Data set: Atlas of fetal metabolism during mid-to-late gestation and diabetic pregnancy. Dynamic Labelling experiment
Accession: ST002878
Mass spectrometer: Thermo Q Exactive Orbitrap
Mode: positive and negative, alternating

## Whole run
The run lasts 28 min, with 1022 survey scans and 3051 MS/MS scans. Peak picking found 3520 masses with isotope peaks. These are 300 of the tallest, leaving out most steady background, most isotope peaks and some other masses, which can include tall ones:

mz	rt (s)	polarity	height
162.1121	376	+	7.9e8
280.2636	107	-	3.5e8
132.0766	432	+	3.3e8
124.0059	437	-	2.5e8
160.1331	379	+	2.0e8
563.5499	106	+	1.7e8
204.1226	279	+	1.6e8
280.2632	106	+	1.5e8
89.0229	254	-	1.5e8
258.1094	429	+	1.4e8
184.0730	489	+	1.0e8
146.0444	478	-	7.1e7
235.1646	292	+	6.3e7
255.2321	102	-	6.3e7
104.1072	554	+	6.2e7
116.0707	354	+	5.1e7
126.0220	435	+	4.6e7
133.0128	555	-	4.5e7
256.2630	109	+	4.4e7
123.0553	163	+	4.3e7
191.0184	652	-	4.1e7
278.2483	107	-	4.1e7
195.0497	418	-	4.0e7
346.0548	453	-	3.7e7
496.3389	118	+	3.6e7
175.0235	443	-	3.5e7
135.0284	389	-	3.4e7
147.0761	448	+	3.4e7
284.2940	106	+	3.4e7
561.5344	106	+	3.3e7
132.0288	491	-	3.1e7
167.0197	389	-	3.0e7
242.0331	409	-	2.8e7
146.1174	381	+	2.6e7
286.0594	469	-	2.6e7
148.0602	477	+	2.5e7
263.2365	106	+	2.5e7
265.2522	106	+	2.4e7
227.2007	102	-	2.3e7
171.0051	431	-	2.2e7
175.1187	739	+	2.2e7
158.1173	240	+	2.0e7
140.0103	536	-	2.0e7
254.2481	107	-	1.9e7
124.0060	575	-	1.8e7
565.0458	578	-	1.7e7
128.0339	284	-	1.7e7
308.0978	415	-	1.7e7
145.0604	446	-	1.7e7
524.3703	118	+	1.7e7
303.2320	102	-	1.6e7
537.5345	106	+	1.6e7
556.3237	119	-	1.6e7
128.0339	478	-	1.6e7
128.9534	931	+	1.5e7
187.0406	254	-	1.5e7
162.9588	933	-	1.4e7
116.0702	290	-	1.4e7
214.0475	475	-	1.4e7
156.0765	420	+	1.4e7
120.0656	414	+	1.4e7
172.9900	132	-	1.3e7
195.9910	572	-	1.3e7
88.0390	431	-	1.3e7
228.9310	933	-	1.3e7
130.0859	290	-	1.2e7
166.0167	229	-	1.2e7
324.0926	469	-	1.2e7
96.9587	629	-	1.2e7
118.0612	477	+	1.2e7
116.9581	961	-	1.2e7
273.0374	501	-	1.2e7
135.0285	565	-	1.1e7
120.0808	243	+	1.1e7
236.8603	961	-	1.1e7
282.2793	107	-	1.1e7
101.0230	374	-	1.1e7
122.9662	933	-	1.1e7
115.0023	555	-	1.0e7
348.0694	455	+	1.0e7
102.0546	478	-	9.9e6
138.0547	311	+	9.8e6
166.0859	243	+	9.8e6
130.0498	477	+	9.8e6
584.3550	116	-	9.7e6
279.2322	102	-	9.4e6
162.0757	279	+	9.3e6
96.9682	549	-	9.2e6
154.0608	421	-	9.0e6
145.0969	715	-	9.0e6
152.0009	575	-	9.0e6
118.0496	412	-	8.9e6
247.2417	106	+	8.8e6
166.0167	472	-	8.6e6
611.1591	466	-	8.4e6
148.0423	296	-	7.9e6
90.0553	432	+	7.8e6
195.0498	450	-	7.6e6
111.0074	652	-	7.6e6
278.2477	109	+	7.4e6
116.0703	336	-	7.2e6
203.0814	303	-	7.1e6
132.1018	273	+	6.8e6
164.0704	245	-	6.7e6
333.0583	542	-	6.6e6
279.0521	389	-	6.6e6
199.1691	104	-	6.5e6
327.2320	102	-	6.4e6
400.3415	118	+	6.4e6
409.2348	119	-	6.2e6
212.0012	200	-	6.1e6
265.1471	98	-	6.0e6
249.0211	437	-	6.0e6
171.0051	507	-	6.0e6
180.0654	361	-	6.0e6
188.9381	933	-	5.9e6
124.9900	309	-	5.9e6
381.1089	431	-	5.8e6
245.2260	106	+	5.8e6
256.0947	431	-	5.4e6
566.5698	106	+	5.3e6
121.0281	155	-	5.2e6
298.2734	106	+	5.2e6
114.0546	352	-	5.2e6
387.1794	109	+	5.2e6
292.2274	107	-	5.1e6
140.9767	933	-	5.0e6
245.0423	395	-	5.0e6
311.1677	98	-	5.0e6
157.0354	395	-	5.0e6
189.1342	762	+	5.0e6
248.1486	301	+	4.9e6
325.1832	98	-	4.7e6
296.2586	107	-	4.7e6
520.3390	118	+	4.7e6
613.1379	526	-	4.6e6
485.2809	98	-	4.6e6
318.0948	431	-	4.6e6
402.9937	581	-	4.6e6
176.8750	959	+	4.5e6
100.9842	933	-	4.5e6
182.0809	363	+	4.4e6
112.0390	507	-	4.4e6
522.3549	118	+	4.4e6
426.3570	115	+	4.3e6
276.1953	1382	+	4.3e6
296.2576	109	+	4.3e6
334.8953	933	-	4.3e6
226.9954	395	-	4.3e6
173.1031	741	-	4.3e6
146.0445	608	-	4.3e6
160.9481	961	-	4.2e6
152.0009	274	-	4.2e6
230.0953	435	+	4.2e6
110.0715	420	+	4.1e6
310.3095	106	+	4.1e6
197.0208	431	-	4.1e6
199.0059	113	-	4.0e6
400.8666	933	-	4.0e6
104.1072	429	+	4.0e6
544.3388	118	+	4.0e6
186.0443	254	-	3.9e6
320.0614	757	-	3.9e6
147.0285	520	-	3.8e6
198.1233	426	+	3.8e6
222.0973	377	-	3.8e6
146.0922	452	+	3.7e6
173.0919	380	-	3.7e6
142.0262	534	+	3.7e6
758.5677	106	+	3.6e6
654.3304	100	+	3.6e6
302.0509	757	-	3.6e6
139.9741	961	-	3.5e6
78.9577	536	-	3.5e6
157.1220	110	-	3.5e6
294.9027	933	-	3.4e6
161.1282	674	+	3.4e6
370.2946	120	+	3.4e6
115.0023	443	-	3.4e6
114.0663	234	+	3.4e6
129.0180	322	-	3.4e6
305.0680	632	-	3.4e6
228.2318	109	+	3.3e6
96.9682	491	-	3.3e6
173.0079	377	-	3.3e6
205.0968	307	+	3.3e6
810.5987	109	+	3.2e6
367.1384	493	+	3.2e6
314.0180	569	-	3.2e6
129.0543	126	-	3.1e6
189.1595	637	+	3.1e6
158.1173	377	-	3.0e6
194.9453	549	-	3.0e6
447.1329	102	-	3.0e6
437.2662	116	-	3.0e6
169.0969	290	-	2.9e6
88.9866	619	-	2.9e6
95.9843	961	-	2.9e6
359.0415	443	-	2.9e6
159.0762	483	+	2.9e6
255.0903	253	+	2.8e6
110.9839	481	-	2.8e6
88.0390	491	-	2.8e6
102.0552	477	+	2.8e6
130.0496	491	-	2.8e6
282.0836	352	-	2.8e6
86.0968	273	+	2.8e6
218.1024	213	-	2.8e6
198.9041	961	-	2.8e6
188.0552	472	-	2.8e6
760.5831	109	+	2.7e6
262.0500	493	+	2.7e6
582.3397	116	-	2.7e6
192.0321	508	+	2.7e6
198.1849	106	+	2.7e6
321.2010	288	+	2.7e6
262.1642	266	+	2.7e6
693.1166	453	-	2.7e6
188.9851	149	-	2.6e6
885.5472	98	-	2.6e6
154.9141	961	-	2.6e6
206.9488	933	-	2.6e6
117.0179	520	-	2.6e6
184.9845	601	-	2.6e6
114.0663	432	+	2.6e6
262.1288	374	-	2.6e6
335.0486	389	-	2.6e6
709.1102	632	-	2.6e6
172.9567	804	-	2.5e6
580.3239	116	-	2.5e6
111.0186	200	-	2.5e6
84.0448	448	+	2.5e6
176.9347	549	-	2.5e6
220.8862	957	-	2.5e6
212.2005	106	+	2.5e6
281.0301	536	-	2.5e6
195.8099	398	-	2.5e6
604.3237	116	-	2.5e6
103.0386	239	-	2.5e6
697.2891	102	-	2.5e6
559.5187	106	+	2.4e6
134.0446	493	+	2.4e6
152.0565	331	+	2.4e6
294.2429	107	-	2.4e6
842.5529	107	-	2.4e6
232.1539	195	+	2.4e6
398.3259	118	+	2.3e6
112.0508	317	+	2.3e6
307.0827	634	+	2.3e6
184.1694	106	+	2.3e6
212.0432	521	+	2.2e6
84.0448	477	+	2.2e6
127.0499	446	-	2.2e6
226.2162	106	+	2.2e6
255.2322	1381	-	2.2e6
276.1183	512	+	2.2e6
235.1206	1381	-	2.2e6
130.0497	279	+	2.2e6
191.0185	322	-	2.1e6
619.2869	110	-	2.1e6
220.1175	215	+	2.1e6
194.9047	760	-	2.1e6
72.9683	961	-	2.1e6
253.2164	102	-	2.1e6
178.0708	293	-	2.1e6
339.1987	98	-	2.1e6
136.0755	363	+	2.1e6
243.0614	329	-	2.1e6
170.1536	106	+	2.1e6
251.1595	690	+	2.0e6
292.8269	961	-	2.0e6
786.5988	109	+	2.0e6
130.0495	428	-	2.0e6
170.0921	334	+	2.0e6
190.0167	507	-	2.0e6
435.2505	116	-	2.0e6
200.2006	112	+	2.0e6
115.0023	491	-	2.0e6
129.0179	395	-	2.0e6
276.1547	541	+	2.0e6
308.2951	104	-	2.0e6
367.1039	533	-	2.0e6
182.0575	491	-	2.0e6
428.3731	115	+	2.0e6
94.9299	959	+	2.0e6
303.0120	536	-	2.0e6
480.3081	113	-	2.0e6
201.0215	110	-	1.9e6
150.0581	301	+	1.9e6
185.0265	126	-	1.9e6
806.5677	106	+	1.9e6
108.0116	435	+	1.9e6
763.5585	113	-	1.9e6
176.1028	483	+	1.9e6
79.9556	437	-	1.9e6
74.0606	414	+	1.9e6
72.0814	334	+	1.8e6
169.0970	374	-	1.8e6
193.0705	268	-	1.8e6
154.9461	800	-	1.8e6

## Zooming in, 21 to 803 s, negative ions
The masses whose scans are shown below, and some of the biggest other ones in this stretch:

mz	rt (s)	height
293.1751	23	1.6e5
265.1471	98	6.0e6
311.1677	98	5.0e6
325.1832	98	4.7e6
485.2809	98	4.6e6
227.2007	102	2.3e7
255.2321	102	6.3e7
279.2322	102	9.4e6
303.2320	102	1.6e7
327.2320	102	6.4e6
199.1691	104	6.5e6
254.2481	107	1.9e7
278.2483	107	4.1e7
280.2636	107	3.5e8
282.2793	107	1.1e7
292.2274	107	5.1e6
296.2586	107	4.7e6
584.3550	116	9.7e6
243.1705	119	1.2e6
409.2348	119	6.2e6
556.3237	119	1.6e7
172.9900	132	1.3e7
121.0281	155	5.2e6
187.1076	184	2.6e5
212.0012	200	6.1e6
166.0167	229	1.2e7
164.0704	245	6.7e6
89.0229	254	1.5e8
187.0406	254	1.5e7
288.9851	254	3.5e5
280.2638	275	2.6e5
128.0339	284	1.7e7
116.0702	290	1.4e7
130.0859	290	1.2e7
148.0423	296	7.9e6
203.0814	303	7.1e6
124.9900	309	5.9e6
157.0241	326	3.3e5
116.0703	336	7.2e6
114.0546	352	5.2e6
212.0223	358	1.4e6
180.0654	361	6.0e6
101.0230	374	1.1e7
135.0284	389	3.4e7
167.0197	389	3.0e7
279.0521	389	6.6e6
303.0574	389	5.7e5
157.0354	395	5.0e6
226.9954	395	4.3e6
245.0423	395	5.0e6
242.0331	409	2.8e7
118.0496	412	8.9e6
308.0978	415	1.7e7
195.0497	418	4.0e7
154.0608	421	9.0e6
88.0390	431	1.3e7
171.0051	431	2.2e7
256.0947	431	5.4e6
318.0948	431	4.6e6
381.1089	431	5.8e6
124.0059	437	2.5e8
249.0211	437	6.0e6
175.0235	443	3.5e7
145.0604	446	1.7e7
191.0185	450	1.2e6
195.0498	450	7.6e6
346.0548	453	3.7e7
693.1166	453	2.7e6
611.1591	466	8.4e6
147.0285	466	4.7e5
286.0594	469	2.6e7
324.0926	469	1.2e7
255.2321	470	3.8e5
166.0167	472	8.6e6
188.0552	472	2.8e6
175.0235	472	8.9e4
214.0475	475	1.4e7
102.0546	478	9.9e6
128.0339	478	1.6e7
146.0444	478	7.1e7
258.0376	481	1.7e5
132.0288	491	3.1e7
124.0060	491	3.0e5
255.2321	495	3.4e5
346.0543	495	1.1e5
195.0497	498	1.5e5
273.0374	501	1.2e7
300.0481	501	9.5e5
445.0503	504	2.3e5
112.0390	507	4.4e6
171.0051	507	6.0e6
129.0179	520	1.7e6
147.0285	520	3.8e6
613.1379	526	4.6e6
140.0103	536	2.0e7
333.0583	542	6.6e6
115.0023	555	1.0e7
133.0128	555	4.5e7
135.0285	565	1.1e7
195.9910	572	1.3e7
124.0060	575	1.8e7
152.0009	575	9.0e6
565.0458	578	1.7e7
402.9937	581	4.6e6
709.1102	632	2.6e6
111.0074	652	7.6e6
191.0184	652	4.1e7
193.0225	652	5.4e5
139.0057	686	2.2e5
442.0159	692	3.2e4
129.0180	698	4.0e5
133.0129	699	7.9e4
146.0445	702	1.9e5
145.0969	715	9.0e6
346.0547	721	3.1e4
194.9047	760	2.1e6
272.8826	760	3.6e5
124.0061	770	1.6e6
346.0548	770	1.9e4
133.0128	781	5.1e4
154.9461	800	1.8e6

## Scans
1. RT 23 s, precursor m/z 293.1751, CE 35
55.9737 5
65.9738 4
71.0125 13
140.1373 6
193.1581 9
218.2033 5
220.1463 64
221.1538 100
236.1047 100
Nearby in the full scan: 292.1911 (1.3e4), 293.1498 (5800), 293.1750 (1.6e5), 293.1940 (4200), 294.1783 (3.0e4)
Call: Likely formula C17H26O4 ([M-H]-, ion C17H25O4-). (p = 0.97).
Candidates for C17H26O4 [M-H]-, with the chance of each: CC(C)(C)C1=CC(O)(CCC(=O)O)C=C(C(C)(C)C)C1=O (0.18); CCOC(=O)C1=CC(O)(C(C)(C)C)C(=O)C(C(C)(C)C)=C1 (0.04); (3,5-ditert-butyl-4-hydroxyphenyl) 3-hydroxypropanoate, CC(C)(C)c1cc(OC(=O)CCO)cc(C(C)(C)C)c1O (0.04); not listed (0.74)
Annotated peaks: 220.1463 = C14H20O2-•; 221.1538 = C14H21O2- loss of C3H4O2; 236.1047 = C13H16O4-•

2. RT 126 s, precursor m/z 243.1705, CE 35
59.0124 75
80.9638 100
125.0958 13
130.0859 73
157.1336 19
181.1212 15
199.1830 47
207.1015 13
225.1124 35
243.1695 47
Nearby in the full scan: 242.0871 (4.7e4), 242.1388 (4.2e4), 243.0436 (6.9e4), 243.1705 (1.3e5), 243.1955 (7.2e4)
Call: Tentative composition C12H23N2O3-. This spectrum alone may not be enough to confirm it. The spectrum may be mixed.

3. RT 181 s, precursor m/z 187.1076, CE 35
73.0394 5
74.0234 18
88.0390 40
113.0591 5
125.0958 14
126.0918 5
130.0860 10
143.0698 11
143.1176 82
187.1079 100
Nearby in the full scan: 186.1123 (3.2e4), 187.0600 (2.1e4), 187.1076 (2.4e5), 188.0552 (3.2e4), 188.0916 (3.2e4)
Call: Tentative composition C8H15N2O3-. This spectrum alone may not be enough to confirm it.

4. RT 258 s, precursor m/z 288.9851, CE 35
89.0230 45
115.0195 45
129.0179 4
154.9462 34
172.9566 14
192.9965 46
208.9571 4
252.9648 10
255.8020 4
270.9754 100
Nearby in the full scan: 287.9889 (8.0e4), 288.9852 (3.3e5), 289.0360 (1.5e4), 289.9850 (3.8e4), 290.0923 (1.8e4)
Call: Precursor loses H2O to 270.9754, 2 H2O to 252.9648. Formula: undetermined. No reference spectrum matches.

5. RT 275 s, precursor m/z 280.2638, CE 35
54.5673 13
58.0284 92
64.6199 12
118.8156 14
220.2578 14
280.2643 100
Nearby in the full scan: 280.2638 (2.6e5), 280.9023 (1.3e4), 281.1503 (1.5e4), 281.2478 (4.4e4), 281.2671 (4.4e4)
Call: Tentative composition C18H34NO-. This scan alone may not settle the call.

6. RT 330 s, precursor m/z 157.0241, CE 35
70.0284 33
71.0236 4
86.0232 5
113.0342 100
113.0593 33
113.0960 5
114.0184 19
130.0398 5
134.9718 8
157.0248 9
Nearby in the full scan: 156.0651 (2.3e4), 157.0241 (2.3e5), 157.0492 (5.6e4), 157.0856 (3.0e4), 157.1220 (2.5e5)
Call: The ion is C5H5N2O4-. The spectrum may be mixed.

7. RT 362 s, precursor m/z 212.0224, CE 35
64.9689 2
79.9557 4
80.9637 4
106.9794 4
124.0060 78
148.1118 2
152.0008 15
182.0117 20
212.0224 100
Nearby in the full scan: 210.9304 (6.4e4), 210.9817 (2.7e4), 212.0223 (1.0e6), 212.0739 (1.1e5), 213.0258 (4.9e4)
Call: The ion is C5H10NO6S-.

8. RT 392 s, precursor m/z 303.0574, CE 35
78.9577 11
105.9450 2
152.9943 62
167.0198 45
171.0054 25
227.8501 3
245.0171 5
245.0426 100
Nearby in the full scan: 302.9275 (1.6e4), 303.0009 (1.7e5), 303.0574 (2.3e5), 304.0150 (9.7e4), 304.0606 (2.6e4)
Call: Best formula C9H12N4O8 as [M-H]-; not identified further.
Annotated peaks: 167.0198 = C4H7O7- loss of C5H4N4O; 171.0054 = C5H3N2O5- loss of C4H8N2O3; 245.0171 = C6H5N4O7- loss of C3H6O; 245.0426 = C8H9N2O7- loss of CH2N2O

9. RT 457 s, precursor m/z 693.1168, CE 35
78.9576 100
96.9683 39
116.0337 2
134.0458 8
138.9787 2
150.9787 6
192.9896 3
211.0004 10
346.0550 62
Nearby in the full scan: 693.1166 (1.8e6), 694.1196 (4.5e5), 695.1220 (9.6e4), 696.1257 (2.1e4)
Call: The ion is C20H27N10O14P2-.

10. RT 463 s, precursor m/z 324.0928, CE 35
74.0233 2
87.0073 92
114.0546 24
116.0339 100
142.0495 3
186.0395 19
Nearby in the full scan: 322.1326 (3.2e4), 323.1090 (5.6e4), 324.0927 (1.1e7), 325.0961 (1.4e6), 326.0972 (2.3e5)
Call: [M-H]- of C11H19NO10; best candidate, uncertain: N-Glycolylneuraminic acid, O=C(CO)NC1C(O)CC(O)(C(=O)O)OC1C(O)C(O)CO.

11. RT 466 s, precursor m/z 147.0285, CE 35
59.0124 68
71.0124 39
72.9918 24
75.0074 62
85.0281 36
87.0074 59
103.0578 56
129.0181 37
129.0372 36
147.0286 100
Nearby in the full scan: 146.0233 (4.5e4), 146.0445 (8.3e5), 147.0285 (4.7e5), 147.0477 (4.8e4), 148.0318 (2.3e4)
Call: The ion is C5H7O5-.

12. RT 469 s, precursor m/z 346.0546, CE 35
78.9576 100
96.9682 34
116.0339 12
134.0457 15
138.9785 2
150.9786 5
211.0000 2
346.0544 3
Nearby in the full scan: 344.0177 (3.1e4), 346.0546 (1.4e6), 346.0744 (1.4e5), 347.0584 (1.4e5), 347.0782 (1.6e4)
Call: Tentative composition C9H17NO11P-. Another ion of the same compound would help confirm this.

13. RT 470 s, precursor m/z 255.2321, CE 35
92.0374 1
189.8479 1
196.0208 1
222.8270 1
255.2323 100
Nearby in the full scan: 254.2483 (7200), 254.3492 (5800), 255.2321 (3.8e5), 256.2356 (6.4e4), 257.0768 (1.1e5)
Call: Tentative composition C16H31O2-.

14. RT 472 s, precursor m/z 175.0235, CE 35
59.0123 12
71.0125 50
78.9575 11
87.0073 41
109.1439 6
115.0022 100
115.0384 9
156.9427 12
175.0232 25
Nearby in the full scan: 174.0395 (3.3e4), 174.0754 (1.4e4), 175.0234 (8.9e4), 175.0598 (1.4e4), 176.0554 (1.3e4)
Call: Tentative composition C6H7O6-. Another ion of the same compound would help confirm this.

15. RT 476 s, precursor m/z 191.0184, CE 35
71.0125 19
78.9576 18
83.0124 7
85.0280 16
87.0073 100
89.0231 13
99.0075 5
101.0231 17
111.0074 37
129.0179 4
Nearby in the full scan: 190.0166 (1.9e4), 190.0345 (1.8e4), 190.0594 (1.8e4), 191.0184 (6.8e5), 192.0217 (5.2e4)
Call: The ion is C6H7O7-.

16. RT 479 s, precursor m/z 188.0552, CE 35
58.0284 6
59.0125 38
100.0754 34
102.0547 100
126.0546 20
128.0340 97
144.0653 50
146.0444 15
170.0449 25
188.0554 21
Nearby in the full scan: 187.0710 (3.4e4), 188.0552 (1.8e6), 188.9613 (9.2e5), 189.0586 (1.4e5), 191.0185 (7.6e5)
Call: Tentative composition C7H10NO5-. Another ion of the same compound would help confirm this.

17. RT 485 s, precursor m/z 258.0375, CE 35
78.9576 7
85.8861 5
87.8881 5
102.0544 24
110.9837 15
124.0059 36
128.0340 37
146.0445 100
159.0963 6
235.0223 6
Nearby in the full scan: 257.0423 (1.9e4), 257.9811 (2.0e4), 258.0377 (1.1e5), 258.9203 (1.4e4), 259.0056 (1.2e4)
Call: The ion is C6H13NO8P-. This scan alone may not settle the call.

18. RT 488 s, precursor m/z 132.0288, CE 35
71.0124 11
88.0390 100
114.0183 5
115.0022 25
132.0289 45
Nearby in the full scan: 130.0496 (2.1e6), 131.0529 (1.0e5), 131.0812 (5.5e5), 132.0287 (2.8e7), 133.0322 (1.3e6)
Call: Precursor loses NH3 to 115.0022, CO2 to 88.0390. Formula: undetermined. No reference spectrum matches.

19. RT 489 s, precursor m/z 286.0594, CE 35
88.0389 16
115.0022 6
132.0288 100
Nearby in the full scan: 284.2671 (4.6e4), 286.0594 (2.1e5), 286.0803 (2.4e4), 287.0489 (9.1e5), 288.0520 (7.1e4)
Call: Tentative composition C8H16NO8S-. This scan alone may not settle the call.

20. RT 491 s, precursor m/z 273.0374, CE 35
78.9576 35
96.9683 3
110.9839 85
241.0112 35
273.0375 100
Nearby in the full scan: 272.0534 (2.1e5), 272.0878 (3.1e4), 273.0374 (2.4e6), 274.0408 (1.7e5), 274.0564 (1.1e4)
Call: Likely formula C7H15O9P ([M-H]-, ion C7H14O9P-).

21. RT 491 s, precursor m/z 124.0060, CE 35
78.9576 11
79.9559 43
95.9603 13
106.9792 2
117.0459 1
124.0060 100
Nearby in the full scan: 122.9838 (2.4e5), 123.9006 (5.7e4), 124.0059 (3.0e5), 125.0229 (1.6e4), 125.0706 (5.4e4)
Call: Reads as inorganic or metal-containing ion. (p = 0.80)

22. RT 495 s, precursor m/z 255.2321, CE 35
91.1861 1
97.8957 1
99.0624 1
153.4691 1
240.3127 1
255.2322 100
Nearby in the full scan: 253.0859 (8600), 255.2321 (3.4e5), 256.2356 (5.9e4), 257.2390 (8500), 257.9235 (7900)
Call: Tentative composition C16H31O2-. This scan alone may not settle the call.

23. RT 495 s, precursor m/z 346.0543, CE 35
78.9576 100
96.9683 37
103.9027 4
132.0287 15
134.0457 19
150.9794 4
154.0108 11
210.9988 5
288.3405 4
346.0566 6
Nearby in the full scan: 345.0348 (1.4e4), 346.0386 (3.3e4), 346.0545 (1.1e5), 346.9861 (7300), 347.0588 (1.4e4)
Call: Tentative composition C10H13N5O7P-. This scan alone may not settle the call.

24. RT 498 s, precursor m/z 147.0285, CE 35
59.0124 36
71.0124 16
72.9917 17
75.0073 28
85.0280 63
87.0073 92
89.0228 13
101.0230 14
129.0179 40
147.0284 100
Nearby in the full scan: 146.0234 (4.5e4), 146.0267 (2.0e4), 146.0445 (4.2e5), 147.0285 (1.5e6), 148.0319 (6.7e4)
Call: The ion is C5H7O5-.

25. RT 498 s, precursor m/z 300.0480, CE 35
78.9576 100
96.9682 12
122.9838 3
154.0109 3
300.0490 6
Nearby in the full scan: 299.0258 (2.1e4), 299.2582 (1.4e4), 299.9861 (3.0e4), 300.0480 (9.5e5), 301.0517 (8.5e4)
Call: Likely formula C8H16NO9P ([M-H]-, ion C8H15NO9P-).

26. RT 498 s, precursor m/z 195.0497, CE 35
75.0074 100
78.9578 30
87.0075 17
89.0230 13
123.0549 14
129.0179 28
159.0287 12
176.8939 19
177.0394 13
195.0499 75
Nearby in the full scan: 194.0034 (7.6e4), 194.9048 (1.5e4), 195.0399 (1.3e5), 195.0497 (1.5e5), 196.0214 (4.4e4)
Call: The ion is C6H11O7-. This scan alone may not settle the call. The spectrum may be mixed.

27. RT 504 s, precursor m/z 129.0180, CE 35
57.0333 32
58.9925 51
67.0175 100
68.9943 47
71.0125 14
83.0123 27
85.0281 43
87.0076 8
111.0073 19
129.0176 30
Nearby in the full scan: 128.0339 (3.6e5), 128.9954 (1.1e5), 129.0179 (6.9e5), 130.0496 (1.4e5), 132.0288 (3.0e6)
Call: Precursor loses H2O to 111.0073, CO2 to 85.0281, CH2O2 to 83.0123. Formula: undetermined. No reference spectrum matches.

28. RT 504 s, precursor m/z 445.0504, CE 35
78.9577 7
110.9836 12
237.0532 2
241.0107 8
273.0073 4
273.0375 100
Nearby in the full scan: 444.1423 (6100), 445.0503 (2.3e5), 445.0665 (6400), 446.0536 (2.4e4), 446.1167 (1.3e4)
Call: The ion is C11H19N4O11P2-. This scan alone may not settle the call.

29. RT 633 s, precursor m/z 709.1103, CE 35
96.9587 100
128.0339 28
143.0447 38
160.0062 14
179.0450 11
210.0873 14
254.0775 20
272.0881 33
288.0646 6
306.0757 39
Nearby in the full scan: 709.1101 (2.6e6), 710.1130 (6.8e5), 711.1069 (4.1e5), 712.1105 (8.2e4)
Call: Formula C38H23FN6O4S2 ([M-H]-), rings plus double bonds: 30. No structure assigned.
Annotated peaks: 96.9587 = CH2FS2-

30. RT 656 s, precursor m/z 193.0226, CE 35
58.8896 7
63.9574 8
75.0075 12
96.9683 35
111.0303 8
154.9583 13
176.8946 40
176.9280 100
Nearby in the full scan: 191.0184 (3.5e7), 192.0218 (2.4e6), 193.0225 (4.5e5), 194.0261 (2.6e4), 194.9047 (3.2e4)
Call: Reads as inorganic or metal-containing ion. (p = 0.65)

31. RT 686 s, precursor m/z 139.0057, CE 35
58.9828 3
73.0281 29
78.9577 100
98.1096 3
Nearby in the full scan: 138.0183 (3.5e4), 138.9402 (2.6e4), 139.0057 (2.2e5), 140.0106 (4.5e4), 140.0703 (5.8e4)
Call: Reads as inorganic or metal-containing ion. (p = 0.65)

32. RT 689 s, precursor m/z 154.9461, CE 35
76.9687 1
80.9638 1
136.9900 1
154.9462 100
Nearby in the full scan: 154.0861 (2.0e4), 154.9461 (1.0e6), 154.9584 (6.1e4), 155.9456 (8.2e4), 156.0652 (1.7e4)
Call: Reads as inorganic or metal-containing ion. This scan alone may not settle the call. (p = 0.78)

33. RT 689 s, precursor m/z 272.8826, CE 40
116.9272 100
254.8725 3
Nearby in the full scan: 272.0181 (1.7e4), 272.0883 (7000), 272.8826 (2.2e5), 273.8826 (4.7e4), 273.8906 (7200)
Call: Reads as inorganic or metal-containing ion. (p = 0.80)

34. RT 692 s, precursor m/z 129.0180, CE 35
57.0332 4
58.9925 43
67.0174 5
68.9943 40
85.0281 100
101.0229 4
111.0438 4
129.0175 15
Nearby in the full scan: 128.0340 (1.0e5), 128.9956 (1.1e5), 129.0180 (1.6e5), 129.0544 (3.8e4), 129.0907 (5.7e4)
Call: Tentative composition C5H5O4-. The spectrum may be mixed.

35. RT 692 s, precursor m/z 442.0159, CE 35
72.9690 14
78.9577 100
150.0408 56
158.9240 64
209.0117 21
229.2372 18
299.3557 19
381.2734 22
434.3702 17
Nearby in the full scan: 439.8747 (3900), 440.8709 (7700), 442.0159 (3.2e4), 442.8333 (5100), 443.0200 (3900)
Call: [M-H]- of C10H15N5O11P2, probably Guanosine diphosphate, Nc1nc(=O)c2ncn(C3OC(COP(=O)(O)OP(=O)(O)O)C(O)C3O)c2[nH]1.

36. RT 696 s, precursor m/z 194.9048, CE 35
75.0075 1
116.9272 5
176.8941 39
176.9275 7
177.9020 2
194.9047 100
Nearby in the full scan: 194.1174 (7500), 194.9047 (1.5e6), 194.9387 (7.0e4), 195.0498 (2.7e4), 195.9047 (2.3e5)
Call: Reads as inorganic or metal-containing ion. (p = 0.80)

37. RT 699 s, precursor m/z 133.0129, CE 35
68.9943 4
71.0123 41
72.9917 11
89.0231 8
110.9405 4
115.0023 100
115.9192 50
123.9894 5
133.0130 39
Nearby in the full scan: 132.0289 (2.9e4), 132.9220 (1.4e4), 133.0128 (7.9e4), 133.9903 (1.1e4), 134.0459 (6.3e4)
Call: Precursor loses H2O to 115.0023, C2H4O2 to 72.9917. Formula: undetermined. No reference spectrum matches.

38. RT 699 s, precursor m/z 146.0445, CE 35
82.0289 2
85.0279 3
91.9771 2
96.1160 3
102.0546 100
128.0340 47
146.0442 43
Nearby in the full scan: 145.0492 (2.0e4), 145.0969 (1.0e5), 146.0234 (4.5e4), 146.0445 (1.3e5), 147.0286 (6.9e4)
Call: Precursor loses H2O to 128.0340, CO2 to 102.0546. Formula: undetermined. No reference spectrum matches.

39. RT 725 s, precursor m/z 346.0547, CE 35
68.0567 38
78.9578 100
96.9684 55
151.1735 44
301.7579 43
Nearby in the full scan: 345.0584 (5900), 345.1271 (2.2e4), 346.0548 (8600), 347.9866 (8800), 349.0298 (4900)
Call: Tentative composition C10H13N5O7P-.

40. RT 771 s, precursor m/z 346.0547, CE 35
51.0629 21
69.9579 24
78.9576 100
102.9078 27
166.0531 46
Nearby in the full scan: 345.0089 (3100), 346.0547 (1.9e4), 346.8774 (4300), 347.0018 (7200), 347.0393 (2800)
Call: Tentative composition C10H13N5O7P-. This scan alone may not settle the call.

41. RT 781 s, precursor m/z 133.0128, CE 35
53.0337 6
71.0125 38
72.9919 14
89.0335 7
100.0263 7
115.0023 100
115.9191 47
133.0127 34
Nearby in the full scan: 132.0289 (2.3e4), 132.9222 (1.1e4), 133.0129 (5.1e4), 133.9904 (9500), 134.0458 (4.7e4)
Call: Precursor loses H2O to 115.0023, C2H4O2 to 72.9919. Formula: undetermined. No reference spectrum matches.

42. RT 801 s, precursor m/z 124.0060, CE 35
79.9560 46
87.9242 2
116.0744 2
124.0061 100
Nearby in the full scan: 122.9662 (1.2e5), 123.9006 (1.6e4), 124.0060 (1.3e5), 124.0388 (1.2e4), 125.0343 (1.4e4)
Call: Reads as inorganic or metal-containing ion. This scan alone may not settle the call. (p = 0.78)

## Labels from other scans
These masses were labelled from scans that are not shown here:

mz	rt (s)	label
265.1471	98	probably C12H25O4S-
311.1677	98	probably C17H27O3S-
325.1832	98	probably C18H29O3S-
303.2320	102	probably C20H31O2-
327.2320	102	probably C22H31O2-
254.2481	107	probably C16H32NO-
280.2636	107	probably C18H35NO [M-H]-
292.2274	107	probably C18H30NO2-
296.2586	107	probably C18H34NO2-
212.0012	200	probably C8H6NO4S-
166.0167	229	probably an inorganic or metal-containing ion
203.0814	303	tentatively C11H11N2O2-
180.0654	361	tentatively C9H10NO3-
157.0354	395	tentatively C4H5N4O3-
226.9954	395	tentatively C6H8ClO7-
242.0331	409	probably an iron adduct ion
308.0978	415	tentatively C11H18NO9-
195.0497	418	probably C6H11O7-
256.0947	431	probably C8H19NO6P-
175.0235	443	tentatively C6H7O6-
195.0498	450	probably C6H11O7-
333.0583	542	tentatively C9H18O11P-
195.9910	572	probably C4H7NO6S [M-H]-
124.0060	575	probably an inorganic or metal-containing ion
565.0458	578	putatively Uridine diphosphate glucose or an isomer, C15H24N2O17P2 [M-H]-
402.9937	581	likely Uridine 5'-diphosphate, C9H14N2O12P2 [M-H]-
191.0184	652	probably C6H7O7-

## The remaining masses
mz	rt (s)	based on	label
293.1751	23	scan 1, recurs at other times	probably C17H26O4 [M-H]- (perhaps background, or a peak's tail)
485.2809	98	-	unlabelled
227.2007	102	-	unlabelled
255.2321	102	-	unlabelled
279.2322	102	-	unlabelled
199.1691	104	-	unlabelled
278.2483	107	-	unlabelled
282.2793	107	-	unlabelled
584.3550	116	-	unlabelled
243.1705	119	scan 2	tentatively C12H23N2O3- (the spectrum may be mixed)
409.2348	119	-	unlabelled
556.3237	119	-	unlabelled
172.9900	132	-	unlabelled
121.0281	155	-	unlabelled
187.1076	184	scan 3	tentatively C8H15N2O3-
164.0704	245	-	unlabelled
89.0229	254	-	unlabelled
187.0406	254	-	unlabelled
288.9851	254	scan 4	unlabelled
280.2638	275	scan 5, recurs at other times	tentatively C18H34NO- (perhaps background, or a peak's tail)
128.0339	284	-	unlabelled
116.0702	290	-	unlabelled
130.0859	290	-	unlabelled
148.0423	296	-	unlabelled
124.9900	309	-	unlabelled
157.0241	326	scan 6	probably C5H5N2O4- (the spectrum may be mixed)
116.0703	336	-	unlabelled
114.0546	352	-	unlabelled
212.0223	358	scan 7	probably C5H10NO6S-
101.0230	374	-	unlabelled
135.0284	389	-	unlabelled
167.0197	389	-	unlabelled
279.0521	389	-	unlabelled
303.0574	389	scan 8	probably C9H12N4O8 [M-H]-
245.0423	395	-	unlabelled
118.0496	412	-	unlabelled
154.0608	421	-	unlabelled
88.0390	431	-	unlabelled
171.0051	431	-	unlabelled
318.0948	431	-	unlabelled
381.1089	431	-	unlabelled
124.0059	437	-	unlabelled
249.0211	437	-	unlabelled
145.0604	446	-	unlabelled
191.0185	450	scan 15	probably C6H7O7-
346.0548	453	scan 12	tentatively C9H17NO11P-
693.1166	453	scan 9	probably C20H27N10O14P2-
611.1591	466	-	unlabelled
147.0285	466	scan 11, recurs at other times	probably C5H7O5- (perhaps background, or a peak's tail)
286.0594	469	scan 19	tentatively C8H16NO8S-
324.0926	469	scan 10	tentatively N-Glycolylneuraminic acid, C11H19NO10 [M-H]-
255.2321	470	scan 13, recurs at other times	tentatively C16H31O2- (perhaps background, or a peak's tail)
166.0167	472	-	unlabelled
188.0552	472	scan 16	tentatively C7H10NO5-
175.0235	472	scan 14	tentatively C6H7O6-
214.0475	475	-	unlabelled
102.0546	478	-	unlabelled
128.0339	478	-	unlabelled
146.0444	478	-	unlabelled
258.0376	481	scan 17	probably C6H13NO8P-
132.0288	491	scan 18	unlabelled
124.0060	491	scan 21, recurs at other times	probably an inorganic or metal-containing ion (perhaps background, or a peak's tail)
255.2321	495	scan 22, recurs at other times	tentatively C16H31O2- (perhaps background, or a peak's tail)
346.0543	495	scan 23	tentatively C10H13N5O7P-
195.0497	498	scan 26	probably C6H11O7- (the spectrum may be mixed)
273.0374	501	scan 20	probably C7H15O9P [M-H]-
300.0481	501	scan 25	probably C8H16NO9P [M-H]-
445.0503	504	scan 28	probably C11H19N4O11P2-
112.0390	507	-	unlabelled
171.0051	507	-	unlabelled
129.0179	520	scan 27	unlabelled
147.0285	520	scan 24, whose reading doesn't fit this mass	unlabelled
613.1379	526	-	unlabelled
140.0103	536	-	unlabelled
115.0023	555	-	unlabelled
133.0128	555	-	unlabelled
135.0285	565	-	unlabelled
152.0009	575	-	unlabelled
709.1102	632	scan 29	probably C38H23FN6O4S2 [M-H]-
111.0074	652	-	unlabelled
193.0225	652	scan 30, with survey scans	probably an isotope peak of 191.0184
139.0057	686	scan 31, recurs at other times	probably an inorganic or metal-containing ion (perhaps background, or a peak's tail)
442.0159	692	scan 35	likely Guanosine diphosphate, C10H15N5O11P2 [M-H]-
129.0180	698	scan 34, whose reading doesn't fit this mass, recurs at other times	unlabelled (perhaps background, or a peak's tail)
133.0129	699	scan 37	unlabelled
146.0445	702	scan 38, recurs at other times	unlabelled (perhaps background, or a peak's tail)
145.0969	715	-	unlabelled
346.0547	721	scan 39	tentatively C10H13N5O7P-
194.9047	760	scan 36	probably an inorganic or metal-containing ion
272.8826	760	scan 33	probably an inorganic or metal-containing ion
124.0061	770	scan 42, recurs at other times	probably an inorganic or metal-containing ion (perhaps background, or a peak's tail)
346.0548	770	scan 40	tentatively C10H13N5O7P-
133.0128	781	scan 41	unlabelled
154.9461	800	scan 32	probably an inorganic or metal-containing ion